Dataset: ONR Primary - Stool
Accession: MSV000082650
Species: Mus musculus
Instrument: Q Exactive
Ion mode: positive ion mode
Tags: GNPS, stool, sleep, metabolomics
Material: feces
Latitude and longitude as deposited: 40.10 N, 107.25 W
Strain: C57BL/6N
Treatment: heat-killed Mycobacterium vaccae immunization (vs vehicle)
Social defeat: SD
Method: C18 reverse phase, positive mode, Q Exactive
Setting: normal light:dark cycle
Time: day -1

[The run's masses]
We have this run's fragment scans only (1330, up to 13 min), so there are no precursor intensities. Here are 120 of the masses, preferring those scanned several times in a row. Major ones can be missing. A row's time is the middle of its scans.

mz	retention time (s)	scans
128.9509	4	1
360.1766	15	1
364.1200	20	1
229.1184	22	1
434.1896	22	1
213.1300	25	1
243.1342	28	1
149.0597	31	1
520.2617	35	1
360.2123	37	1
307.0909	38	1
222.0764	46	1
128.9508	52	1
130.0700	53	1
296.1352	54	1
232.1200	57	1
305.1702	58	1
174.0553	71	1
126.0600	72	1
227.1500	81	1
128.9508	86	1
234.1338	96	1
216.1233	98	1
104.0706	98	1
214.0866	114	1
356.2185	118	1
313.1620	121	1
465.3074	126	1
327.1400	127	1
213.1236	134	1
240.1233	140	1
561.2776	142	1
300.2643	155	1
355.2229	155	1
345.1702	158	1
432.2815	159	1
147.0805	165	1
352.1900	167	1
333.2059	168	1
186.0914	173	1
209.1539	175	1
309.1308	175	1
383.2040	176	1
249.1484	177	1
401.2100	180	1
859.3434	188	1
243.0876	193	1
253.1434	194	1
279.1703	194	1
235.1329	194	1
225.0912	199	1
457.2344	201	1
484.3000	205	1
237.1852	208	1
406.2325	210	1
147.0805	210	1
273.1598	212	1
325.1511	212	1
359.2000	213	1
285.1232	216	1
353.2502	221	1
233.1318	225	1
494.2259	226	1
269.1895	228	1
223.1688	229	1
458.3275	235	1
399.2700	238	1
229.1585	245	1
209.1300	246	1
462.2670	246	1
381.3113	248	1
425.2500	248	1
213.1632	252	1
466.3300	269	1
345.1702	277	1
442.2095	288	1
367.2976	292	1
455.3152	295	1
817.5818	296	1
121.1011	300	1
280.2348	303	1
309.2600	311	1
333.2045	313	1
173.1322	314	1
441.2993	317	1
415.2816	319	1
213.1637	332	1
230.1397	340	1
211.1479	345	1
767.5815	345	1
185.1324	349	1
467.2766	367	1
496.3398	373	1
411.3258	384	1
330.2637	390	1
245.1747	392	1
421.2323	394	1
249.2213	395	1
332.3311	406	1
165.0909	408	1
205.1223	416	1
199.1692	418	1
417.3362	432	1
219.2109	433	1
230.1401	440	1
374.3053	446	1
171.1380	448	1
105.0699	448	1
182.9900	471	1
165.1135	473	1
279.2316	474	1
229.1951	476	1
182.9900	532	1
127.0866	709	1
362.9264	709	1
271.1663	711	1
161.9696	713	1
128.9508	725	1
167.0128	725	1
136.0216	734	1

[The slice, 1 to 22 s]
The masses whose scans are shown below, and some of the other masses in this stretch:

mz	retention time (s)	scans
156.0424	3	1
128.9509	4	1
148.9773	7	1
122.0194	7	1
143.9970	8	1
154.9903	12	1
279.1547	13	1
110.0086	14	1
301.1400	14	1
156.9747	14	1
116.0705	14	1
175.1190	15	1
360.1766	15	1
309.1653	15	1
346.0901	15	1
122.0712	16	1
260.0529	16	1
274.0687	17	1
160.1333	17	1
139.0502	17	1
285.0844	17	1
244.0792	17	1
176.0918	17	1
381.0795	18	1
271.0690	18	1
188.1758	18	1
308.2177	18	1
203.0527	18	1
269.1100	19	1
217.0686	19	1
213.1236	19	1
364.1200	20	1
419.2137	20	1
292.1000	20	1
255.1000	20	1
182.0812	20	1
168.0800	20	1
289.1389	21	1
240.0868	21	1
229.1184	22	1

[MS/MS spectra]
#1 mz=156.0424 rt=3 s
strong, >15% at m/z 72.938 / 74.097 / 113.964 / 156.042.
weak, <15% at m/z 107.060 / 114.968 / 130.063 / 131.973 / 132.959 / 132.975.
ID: Likely inorganic or metal-containing ion. This scan alone may not settle the call.

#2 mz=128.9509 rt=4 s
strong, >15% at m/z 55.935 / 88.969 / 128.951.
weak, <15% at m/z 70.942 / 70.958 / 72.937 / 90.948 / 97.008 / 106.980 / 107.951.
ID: Likely inorganic or metal-containing ion.

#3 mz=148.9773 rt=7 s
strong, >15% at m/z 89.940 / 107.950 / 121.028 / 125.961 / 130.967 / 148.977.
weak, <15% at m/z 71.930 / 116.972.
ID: Likely inorganic or metal-containing ion.

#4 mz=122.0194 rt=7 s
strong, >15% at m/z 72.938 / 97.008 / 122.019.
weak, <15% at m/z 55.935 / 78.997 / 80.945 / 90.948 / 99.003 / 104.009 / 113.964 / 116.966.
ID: Probably not a sample metabolite as such: magnesium adduct ion, MgC3H7O2Na+. This scan alone may not settle the call.

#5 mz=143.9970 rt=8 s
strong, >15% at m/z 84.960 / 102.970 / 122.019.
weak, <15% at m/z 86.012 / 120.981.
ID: Likely inorganic or metal-containing ion.

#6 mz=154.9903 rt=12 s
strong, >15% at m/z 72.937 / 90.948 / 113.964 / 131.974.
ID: Likely inorganic or metal-containing ion.

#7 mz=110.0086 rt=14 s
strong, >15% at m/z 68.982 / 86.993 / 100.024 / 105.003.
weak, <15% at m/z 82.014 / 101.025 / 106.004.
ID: Probably not a sample metabolite as such: magnesium adduct ion, MgC3H4NO2+.

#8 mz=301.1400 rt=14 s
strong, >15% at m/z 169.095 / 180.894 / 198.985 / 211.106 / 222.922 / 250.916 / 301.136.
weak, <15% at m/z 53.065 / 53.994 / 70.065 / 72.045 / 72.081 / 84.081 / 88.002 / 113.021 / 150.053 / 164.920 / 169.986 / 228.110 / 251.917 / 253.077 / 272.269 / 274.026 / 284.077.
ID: Fragments with one fitting formula: 84.081 C5H10N+, 72.081 C4H10N+, 72.045 C3H6NO+, 70.065 C4H8N+. No formula scored well. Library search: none.

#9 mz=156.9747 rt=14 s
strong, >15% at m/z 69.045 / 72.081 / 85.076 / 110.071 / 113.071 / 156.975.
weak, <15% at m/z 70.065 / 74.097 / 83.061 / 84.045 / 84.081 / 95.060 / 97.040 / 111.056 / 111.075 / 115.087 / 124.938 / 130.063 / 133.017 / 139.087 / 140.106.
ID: No formula scored well. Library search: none.

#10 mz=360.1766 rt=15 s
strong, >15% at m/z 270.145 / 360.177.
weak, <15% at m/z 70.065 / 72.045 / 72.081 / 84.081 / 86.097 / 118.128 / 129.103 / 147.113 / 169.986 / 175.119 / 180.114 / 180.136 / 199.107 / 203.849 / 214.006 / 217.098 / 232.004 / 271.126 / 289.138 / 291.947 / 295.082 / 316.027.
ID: Tentative composition C15H26N3O7+. This spectrum alone may not be enough to confirm it.

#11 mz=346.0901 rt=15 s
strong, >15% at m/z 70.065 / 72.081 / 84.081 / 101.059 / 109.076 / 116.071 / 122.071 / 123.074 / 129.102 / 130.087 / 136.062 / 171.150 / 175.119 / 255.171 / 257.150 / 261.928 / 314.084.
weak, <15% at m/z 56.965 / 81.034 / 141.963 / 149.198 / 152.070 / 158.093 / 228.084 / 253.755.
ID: Fragments with one fitting formula: 136.062 C5H6N5+, 129.102 C6H13N2O+, 122.071 C6H8N3+, 84.081 C5H10N+, 72.081 C4H10N+. No formula scored well. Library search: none.

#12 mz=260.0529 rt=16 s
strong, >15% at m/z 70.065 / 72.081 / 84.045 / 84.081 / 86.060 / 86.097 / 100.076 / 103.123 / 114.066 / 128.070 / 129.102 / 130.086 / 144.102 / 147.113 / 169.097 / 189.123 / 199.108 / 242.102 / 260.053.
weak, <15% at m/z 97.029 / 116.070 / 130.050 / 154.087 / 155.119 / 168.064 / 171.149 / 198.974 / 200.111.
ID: Tentative composition C6H15NO8P+. This spectrum alone may not be enough to confirm it.
Structure candidates for C6H14NO8P [M+H]+, most likely first:
  glycero-3-phosphoserine, NC(COP(=O)(O)OCC(O)CO)C(=O)O, p=0.52
  NC(COP(=O)(O)OC(CO)CO)C(=O)O, p=0.03
  something else, p=0.45

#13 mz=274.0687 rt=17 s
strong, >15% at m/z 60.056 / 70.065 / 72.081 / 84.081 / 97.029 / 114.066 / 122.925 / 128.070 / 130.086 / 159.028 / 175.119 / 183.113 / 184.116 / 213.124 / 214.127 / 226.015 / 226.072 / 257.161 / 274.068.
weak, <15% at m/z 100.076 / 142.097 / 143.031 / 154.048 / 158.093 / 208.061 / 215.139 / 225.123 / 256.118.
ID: Tentative composition C12H13NNaO5+. Another ion of the same compound would help confirm this.

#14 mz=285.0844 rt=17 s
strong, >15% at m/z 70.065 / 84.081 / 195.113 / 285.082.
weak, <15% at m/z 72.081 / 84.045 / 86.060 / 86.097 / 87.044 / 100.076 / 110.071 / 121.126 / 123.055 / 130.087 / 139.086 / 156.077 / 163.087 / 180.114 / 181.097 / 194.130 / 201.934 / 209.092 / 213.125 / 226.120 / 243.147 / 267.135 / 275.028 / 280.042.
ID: Fragments with one fitting formula: 130.087 C6H12NO2+, 123.055 C6H7N2O+, 110.071 C5H8N3+, 84.081 C5H10N+, 70.065 C4H8N+. No formula scored well. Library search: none.

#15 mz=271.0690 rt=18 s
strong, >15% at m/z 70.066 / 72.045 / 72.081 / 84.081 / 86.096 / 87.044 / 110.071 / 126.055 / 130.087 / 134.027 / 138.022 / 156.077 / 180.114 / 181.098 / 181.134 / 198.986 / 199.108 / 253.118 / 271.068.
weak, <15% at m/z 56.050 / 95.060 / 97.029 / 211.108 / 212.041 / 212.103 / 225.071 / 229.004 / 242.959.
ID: Fragments with one fitting formula: 110.071 C5H8N3+, 84.081 C5H10N+, 72.081 C4H10N+, 72.045 C3H6NO+, 70.066 C4H8N+. No formula scored well. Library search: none.

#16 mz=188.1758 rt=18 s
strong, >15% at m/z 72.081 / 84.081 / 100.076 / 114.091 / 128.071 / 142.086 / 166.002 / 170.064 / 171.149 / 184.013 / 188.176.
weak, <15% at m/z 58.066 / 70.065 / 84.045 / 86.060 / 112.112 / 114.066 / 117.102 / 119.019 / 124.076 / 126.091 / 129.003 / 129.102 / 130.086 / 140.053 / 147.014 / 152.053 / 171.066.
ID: Neutral losses: NH3 to 171.149, C3H9N to 129.102. Assigned product ions: 171.149 C9H19N2O+, 100.076 C5H10NO+, 72.081 C4H10N+. [M+H]+ of C9H21N3O, probably N1-Acetylspermidine, CC(=O)NCCCNCCCCN.

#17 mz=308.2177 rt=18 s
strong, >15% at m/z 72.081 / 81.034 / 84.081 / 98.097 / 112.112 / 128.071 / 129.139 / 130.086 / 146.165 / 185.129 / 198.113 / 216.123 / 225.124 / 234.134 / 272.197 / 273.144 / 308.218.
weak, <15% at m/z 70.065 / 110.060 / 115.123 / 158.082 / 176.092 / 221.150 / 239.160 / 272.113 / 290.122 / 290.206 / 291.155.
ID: Neutral losses: H2O to 290.206, 2 H2O to 272.197, C6H10O5 to 146.165. Fragments with one fitting formula: 130.086 C6H12NO2+, 129.139 C7H17N2+, 112.112 C7H14N+, 84.081 C5H10N+, 72.081 C4H10N+. No formula scored well. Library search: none.

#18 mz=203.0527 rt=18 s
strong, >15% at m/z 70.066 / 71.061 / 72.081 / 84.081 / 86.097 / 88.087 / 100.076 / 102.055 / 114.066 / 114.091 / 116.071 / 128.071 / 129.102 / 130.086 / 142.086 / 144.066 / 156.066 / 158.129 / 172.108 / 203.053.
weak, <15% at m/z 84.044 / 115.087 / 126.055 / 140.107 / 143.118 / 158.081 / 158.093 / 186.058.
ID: Fragments with one fitting formula: 126.055 C6H8NO2+, 84.044 C4H6NO+, 71.061 C3H7N2+. No formula scored well. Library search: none.

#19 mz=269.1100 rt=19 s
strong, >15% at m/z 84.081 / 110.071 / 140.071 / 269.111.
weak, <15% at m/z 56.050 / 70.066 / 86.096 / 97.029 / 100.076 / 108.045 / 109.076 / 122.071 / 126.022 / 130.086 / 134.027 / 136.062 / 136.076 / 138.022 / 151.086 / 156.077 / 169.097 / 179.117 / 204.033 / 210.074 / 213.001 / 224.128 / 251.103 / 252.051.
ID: Fragments with one fitting formula: 140.071 C7H10NO2+, 130.086 C6H12NO2+, 97.029 C5H5O2+, 84.081 C5H10N+, 70.066 C4H8N+. No formula scored well. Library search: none.

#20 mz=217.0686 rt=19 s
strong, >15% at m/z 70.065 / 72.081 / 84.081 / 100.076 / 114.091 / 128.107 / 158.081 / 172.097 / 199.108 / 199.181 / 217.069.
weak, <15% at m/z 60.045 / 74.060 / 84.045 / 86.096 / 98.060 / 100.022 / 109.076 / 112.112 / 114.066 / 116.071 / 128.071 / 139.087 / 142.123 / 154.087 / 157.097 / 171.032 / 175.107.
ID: Fragments with one fitting formula: 114.066 C4H8N3O+, 109.076 C6H9N2+, 84.045 C4H6NO+, 70.065 C4H8N+, 60.045 C2H6NO+. No formula scored well. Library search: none.

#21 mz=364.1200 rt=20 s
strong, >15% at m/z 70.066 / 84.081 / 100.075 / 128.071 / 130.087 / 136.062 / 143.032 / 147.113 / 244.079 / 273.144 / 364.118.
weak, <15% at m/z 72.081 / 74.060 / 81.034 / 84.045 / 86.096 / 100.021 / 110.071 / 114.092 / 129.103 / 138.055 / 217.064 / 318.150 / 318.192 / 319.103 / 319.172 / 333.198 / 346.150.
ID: Fragments with one fitting formula: 147.113 C6H15N2O2+, 136.062 C5H6N5+, 130.087 C6H12NO2+, 84.081 C5H10N+, 70.066 C4H8N+. No formula scored well. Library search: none.

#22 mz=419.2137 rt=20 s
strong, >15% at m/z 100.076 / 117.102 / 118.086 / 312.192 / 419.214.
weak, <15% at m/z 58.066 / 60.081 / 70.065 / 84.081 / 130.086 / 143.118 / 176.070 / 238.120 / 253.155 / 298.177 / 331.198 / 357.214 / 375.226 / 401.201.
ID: Assigned product ions: 312.192 C15H26N3O4+, 117.102 C5H13N2O+, 100.076 C5H10NO+. Tentative composition C17H31N4O8+.

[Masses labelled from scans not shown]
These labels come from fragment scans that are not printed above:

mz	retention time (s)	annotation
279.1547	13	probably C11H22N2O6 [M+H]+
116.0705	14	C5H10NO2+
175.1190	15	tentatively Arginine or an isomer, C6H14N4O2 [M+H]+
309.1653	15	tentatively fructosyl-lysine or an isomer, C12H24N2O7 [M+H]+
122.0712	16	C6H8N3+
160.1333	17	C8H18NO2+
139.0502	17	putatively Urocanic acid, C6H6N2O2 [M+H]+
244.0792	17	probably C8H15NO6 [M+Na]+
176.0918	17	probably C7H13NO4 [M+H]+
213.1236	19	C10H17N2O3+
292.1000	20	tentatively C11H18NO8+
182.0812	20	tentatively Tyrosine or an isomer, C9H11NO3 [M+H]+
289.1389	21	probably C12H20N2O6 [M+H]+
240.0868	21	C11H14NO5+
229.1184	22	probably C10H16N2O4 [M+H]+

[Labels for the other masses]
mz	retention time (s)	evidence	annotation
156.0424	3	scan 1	probably an inorganic or metal-containing ion
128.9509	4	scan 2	probably an inorganic or metal-containing ion
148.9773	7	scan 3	probably an inorganic or metal-containing ion
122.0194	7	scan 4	probably a magnesium adduct ion
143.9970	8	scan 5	probably an inorganic or metal-containing ion
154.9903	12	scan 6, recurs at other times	probably an inorganic or metal-containing ion (perhaps background, or a peak's tail)
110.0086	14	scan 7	probably a magnesium adduct ion
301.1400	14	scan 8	no label
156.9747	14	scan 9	no label
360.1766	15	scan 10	tentatively C15H26N3O7+
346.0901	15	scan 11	no label
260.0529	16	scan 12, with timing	tentatively C6H15NO8P+, though it may just be [M+K]+ of the molecule that gives 244.0792 (C8H15NO6)
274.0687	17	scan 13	tentatively C12H13NNaO5+
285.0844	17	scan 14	no label
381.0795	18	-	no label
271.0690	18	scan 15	no label
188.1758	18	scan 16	likely N1-Acetylspermidine, C9H21N3O [M+H]+
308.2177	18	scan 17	no label
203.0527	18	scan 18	no label
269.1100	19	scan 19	no label
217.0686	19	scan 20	no label
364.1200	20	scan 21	no label
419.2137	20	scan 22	tentatively C17H31N4O8+
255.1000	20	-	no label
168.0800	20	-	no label